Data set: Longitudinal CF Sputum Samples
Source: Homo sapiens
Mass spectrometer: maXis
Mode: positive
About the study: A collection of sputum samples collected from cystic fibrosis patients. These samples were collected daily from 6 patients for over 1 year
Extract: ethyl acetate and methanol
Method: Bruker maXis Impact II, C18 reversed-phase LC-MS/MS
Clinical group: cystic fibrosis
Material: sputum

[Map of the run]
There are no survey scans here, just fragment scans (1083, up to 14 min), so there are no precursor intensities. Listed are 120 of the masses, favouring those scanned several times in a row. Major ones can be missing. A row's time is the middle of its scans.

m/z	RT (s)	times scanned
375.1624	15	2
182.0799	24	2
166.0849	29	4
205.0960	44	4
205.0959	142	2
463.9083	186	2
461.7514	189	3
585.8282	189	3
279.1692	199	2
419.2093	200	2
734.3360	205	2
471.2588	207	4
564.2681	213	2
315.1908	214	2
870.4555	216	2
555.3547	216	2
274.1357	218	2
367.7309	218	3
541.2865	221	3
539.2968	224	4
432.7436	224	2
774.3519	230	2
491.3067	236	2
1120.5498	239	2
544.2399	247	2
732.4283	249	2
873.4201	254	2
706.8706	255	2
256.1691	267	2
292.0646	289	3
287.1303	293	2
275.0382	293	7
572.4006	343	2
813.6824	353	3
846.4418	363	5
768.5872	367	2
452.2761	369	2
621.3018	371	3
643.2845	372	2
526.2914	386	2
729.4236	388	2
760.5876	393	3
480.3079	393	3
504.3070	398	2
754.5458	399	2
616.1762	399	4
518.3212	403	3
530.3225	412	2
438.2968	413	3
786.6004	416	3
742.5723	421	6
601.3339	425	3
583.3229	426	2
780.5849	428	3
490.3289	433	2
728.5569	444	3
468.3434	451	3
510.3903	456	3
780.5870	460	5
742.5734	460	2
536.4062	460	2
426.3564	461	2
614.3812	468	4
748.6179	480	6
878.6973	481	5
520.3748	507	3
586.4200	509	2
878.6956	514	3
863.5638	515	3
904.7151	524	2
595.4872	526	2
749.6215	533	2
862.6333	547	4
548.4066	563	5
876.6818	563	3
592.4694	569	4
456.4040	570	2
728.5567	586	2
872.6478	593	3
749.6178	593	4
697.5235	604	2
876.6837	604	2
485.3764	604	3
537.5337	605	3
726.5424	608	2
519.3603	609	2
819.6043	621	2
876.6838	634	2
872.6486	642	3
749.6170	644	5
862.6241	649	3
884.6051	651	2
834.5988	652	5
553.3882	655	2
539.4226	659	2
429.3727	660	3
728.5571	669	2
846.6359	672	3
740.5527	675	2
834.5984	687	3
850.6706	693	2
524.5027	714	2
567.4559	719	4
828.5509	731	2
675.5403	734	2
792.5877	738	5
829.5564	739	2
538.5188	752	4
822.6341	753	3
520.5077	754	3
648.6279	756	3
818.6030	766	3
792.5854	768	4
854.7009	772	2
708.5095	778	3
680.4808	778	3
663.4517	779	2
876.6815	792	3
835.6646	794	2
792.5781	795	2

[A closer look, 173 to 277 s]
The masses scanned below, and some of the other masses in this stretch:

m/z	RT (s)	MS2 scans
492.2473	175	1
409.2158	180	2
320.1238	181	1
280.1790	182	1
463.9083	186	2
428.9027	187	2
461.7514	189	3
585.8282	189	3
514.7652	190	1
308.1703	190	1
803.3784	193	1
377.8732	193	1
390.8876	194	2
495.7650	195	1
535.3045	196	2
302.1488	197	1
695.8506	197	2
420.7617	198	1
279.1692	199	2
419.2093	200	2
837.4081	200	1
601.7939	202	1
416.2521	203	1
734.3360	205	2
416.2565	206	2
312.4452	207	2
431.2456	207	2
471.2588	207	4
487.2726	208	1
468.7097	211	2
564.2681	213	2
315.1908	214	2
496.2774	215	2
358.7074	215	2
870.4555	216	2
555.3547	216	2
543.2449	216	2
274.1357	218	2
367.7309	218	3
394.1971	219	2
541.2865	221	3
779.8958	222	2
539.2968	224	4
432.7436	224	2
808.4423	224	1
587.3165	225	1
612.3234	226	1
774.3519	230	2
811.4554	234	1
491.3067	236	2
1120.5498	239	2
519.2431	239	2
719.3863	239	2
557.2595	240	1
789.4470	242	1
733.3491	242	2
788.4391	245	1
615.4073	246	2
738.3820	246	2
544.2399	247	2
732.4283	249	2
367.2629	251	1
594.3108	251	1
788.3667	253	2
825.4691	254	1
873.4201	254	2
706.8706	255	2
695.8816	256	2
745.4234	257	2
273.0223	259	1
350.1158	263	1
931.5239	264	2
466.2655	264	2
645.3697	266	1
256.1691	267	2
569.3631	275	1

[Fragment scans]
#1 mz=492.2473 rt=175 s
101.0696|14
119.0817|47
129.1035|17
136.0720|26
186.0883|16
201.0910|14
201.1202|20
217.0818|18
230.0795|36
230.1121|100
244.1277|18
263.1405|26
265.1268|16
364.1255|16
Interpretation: Fragments with one fitting formula: 101.0696 C4H9N2O+. Formula: undetermined. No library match.

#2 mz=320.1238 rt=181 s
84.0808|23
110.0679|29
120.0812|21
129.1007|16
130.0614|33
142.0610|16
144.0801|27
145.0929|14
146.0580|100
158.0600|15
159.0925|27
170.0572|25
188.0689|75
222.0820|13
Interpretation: C15H18N3O5+; most likely C15H17N3O5 as [M+H]+. No structure assigned.

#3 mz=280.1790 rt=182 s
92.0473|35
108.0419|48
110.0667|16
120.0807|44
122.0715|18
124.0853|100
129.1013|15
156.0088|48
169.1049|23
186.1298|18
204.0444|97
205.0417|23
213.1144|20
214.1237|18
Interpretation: Fragments with one fitting formula: 124.0853 C6H10N3+, 120.0807 C8H10N+. Often a marker: 120.0807 (phenylalanine immonium); isomers are possible. Formula: undetermined. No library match.

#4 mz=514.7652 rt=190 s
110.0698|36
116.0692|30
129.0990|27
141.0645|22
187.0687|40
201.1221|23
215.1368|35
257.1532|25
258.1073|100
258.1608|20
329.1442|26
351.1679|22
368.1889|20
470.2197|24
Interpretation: Fragments with one fitting formula: 141.0645 C6H9N2O2+, 116.0692 C5H10NO2+, 110.0698 C5H8N3+. Often a marker: 110.0698 (histidine immonium); isomers are possible. Formula: undetermined. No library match.

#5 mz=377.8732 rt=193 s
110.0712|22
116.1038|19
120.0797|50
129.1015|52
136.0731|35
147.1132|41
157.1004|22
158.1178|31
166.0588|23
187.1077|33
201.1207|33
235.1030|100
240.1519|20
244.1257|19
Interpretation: Fragments with one fitting formula: 157.1004 C12H13+, 129.1015 C6H13N2O+, 120.0797 C8H10N+. Often a marker: 120.0797 (phenylalanine immonium); isomers are possible. Formula: undetermined. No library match.

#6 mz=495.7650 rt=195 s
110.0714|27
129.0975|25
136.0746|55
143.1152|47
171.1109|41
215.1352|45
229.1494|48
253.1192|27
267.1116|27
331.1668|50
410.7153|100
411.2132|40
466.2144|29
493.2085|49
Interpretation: Formula: undetermined. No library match.

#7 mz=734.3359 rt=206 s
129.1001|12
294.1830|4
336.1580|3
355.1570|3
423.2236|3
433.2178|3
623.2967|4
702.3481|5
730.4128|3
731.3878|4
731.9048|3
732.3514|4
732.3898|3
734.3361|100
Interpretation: Formula: undetermined. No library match.

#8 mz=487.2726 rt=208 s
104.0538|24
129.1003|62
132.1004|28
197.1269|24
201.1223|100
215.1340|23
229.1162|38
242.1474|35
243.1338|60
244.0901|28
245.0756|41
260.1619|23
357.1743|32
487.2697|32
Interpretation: Formula: undetermined. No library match.

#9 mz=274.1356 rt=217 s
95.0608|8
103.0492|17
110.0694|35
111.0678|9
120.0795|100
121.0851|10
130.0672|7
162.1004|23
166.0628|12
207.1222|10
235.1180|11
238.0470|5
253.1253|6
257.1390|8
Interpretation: Fragments with one fitting formula: 120.0795 C8H10N+, 103.0492 C3H7N2O2+. Often a marker: 120.0795 (phenylalanine immonium); isomers are possible. Formula: undetermined. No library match.

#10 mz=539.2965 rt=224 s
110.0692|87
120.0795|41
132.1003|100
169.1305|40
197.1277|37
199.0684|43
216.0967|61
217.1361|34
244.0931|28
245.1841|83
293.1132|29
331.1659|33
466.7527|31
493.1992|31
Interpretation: Tentative composition C26H41N4O8+. What was isolated is the M+2 isotope of that ion.

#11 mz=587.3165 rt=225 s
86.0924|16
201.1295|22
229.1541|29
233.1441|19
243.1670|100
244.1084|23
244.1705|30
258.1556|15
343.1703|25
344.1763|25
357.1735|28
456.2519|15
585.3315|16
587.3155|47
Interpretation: Formula: undetermined. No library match.

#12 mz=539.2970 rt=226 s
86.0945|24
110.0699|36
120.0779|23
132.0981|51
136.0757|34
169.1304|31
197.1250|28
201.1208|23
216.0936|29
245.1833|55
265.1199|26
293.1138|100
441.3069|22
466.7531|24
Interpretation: Tentative composition C26H41N4O8+. What was isolated is the M+2 isotope of that ion.

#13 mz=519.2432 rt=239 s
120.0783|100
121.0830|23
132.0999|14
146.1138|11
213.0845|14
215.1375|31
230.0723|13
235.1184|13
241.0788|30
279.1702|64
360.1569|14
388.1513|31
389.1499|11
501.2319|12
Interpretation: Tentative composition C25H35N4O8+.
Chance of each structure for C25H36N4O9 [M+H-H2O]+:
  15% CCC(C)C(NC(=O)C(CCC(=O)O)NC(=O)C(CCC(=O)O)NC(=O)C(N)Cc1ccccc1)C(=O)O
  85% none of these
Assigned peaks:
  213.0845 C9H13N2O4+
  215.1375 C10H19N2O3+
  235.1184 C11H15N4O2+
  279.1702 C18H21N3+•
  360.1569 C23H22NO3+
  388.1513 C24H22NO4+
  501.2319 C25H33N4O7+ (loss of H2O)

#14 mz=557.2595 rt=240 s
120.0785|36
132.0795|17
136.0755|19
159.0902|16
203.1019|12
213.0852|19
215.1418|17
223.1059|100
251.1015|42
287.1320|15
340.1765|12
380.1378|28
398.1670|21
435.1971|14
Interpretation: Fragments with one fitting formula: 159.0902 C10H11N2+, 136.0755 C8H10NO+, 132.0795 C9H10N+. Often a marker: 159.0902 (tryptophan immonium), 136.0755 (tyrosine immonium); isomers are possible. Formula: undetermined. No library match.

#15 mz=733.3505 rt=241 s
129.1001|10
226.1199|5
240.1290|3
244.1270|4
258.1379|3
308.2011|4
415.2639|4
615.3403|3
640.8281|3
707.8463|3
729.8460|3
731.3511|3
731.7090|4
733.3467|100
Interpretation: Composition C36H50N6NaO9+; not identified further. This ion alone may not settle the call.

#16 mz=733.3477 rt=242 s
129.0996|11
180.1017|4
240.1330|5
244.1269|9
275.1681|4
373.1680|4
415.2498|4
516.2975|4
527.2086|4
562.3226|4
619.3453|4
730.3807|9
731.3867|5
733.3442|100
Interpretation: C36H50N6NaO9+; most likely C36H50N6O9 as [M+Na]+. No structure assigned. This ion alone may not settle the call.
Assigned peaks:
  180.1017 C10H14NO2+
  244.1269 C10H18N3O4+
  733.3442 C36H50N6NaO9+ precursor

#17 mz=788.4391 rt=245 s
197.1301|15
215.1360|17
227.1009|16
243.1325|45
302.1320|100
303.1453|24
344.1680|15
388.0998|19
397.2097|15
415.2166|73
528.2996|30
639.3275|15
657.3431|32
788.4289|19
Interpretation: C35H62N7O13+; most likely C35H61N7O13 as [M+H]+. No structure assigned. Likely class: Carboxylic acids and derivatives. A better scan would help confirm this.
Assigned peaks:
  197.1301 C15H17+
  227.1009 C10H15N2O4+
  302.1320 C12H20N3O6+
  788.4289 C35H62N7O13+ precursor

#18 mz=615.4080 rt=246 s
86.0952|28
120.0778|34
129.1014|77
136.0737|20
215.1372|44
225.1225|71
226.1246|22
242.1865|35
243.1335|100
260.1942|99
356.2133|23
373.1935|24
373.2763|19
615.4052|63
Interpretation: C29H55N6O8+; most likely C29H54N6O8 as [M+H]+. No structure assigned.
Assigned peaks:
  86.0952 C5H12N+
  129.1014 C6H13N2O+
  136.0737 C6H8N4+•
  215.1372 C10H19N2O3+
  225.1225 C11H17N2O3+
  260.1942 C12H26N3O3+
  373.1935 C17H29N2O7+
  373.2763 C18H37N4O4+
  615.4052 C29H55N6O8+ precursor

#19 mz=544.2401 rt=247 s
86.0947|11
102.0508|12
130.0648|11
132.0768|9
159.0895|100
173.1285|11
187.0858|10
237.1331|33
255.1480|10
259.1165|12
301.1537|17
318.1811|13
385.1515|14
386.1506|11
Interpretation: Tentative composition C26H34N5O8+. A better scan would help confirm this.

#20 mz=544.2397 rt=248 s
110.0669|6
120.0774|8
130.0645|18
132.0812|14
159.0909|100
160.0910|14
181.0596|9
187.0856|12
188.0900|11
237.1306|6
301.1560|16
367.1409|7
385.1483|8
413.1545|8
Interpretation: C26H34N5O8+; most likely C26H33N5O8 as [M+H]+. No structure assigned.
Assigned peaks:
  130.0645 C9H8N+
  159.0909 C10H11N2+
  181.0596 C8H9N2O3+
  187.0856 C11H11N2O+
  188.0900 C8H14NO4+
  301.1560 C22H21O+
  367.1409 C24H19N2O2+
  385.1483 C19H21N4O5+

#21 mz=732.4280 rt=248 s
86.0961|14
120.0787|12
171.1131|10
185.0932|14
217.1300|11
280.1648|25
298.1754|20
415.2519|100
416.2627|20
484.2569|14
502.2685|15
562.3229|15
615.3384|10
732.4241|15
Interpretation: C36H58N7O9+; most likely C36H57N7O9 as [M+H]+. No structure assigned. A better scan would help confirm this.
Assigned peaks:
  86.0961 C5H12N+
  185.0932 C11H11N3+•
  415.2519 C19H35N4O6+
  502.2685 C21H38N6O8+•
  732.4241 C36H58N7O9+ precursor

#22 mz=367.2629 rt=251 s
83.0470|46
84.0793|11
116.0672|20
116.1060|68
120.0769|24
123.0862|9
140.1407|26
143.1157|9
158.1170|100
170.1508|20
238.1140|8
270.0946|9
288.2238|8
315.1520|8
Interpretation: Fragments with one fitting formula: 158.1170 C8H16NO2+, 84.0793 C5H10N+. Formula: undetermined. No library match.

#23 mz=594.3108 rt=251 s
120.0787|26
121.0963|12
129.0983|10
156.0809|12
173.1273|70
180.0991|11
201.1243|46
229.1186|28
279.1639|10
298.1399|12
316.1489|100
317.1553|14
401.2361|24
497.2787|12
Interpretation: Tentative composition C28H44N5O9+.
Chance of each structure for C28H43N5O9 [M+H]+:
  11% CC(C)CC(N)C(=O)NC(C(=O)NC(CCC(=O)O)C(=O)NC(C)C(=O)NC(Cc1ccc(O)cc1)C(=O)O)C(C)C
  7% CC(C)CC(NC(=O)C(NC(=O)C(N)CCC(=O)O)C(C)C)C(=O)NC(Cc1ccccc1)C(=O)NC(CO)C(=O)O
  5% CCC(C)C(NC(=O)C(Cc1ccccc1)NC(=O)C(CC(=O)O)NC(=O)C(CCCCN)NC(=O)C(C)O)C(=O)O (in silico)
  77% none of these
Assigned peaks:
  121.0963 C4H13N2O2+
  173.1273 C8H17N2O2+
  180.0991 C8H12N4O+•
  201.1243 C12H15N3+•
  229.1186 C13H15N3O+•
  279.1639 C10H23N4O5+
  316.1489 C13H22N3O6+
  317.1553 C13H23N3O6+•
  401.2361 C18H33N4O6+
  497.2787 C23H39N5O7+•

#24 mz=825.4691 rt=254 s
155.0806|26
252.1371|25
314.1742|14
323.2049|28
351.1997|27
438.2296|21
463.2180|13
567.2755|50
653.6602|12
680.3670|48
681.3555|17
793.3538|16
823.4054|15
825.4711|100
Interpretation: Tentative composition C38H65N8O12+. This ion alone may not settle the call.
Assigned peaks:
  155.0806 C7H11N2O2+
  252.1371 C17H18NO+
  314.1742 C19H24NO3+
  825.4711 C38H65N8O12+ precursor

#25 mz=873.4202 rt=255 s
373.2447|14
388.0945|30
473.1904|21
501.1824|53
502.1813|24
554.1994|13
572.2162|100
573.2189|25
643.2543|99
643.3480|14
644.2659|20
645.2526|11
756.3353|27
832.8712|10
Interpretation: Tentative composition C46H61N6O9S+.
Chance of each structure for C46H57N5O9S [M+NH4]+:
  38% CCCC1NC(=O)C(NC(=O)C(NC(=O)OC(C)(C)C)C(C)(C)C)c2ccc(Oc3cc(-c4ccccc4)nc4cc(OC)ccc34)c(c2)C=CCCCCS(=O)(=O)NC1=O
  62% none of these
Assigned peaks:
  554.1994 C30H28N5O6+
  643.2543 C35H39N4O6S+
  756.3353 C41H50N5O7S+

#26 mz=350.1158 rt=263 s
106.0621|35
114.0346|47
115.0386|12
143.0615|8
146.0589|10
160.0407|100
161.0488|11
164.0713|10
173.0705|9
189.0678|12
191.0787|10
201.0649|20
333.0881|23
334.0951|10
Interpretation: [M+H]+ of C16H19N3O4S; probably Ampicillin, CC1(C)SC2C(NC(=O)C(N)c3ccccc3)C(=O)N2C1C(=O)O or a near isomer. Likely class: Lactams.
Assigned peaks:
  146.0589 C9H8NO+
  160.0407 C6H10NO2S+
  173.0705 C10H9N2O+
  201.0649 C11H9N2O2+
  333.0881 C16H17N2O4S+ (loss of NH3)
  334.0951 C16H18N2O4S+•

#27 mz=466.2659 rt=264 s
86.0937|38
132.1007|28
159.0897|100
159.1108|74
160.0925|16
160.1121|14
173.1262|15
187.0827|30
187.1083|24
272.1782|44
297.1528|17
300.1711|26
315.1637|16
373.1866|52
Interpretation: Fragments with one fitting formula: 159.0897 C10H11N2+. Often a marker: 159.0897 (tryptophan immonium); isomers are possible. Formula: undetermined. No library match.

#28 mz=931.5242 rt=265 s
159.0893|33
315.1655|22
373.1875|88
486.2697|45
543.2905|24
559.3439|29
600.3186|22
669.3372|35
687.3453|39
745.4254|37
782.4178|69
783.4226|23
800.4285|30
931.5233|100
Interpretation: Tentatively CC(C)CC(NC(=O)C(CC(C)C)NC(=O)C(CO)NC(=O)CNC(=O)CNC(=O)C(CC(C)C)NC(=O)C(Cc1c[nH]c2ccccc12)NC(=O)C(NC(=O)C(N)CO)C(C)C)C(=O)O or a related isomer (C44H70N10O12, [M+H]+). Likely class: Polypeptides.

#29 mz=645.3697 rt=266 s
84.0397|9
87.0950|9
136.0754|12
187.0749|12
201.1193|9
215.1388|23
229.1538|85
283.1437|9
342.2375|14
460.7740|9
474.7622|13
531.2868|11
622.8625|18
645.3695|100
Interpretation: Fragments with one fitting formula: 136.0754 C8H10NO+. Formula: undetermined. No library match.

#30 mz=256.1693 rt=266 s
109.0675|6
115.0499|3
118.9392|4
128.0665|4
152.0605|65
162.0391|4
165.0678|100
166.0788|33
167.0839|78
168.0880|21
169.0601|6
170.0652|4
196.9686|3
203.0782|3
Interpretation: Tentative formulas, best first: C17H22NO+, score 0.71. Top candidate: [M+H]+ of C17H21NO. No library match.

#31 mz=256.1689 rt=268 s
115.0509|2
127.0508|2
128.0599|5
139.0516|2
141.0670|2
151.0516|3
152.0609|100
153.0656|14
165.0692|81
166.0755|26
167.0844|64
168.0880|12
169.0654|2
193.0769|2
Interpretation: Tentative formulas, best first: C17H22NO+, score 0.35. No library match.

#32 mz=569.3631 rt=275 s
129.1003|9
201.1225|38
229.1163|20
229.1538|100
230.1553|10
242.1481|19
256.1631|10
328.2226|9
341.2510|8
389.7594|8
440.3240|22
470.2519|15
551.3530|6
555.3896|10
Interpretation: Tentative composition C27H49N6O7+. A better scan would help confirm this.
Assigned peaks:
  201.1225 C9H17N2O3+
  229.1163 C10H17N2O4+
  229.1538 C11H21N2O3+
  242.1481 C11H20N3O3+
  256.1631 C12H22N3O3+
  341.2510 C17H33N4O3+
  551.3530 C27H47N6O6+ (loss of H2O)

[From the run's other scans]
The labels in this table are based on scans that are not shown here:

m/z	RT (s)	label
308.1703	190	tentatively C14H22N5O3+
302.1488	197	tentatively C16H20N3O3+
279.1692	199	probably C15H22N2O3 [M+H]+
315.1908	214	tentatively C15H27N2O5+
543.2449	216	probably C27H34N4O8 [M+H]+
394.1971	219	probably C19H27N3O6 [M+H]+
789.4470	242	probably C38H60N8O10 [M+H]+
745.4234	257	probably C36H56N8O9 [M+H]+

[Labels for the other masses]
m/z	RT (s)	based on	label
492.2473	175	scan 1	unknown
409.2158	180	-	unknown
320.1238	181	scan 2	probably C15H17N3O5 [M+H]+
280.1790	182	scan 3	unknown
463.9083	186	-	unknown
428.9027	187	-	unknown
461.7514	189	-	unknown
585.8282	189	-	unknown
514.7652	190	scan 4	unknown
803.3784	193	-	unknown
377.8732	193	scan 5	unknown
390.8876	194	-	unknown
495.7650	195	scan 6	unknown
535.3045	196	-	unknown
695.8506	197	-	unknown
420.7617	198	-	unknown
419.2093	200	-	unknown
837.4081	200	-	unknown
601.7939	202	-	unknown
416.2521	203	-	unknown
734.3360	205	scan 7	unknown
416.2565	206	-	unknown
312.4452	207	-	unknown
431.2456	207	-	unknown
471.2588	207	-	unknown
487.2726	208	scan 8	unknown
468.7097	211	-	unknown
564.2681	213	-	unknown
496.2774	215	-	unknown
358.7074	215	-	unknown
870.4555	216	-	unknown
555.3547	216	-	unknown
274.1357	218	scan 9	unknown
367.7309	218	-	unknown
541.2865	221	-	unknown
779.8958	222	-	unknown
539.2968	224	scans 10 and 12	perhaps an isotope peak of C26H41N4O8+
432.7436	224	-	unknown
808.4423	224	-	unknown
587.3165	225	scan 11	unknown
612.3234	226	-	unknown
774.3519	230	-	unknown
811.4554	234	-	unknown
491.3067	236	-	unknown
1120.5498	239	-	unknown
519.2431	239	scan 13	tentatively C25H35N4O8+
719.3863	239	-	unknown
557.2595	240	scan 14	unknown
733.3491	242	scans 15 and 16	probably C36H50N6O9 [M+Na]+
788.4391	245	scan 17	probably C35H61N7O13 [M+H]+
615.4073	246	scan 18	probably C29H54N6O8 [M+H]+
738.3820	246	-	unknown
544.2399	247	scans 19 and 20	probably C26H33N5O8 [M+H]+
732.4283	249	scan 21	probably C36H57N7O9 [M+H]+
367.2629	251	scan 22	unknown
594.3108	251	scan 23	tentatively C28H44N5O9+
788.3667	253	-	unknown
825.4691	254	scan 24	tentatively C38H65N8O12+
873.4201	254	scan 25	tentatively C46H61N6O9S+
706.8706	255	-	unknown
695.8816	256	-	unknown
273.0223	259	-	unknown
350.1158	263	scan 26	likely Ampicillin or an isomer, C16H19N3O4S [M+H]+
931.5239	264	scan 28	tentatively CC(C)CC(NC(=O)C(CC(C)C)NC(=O)C(CO)NC(=O)CNC(=O)CNC(=O)C(CC(C)C)NC(=O)C(Cc1c[nH]c2ccccc12)NC(=O)C(NC(=O)C(N)CO)C(C)C)C(=O)O or an isomer, C44H70N10O12 [M+H]+
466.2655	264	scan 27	unknown
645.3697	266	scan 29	unknown
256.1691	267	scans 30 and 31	unknown
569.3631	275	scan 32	tentatively C27H49N6O7+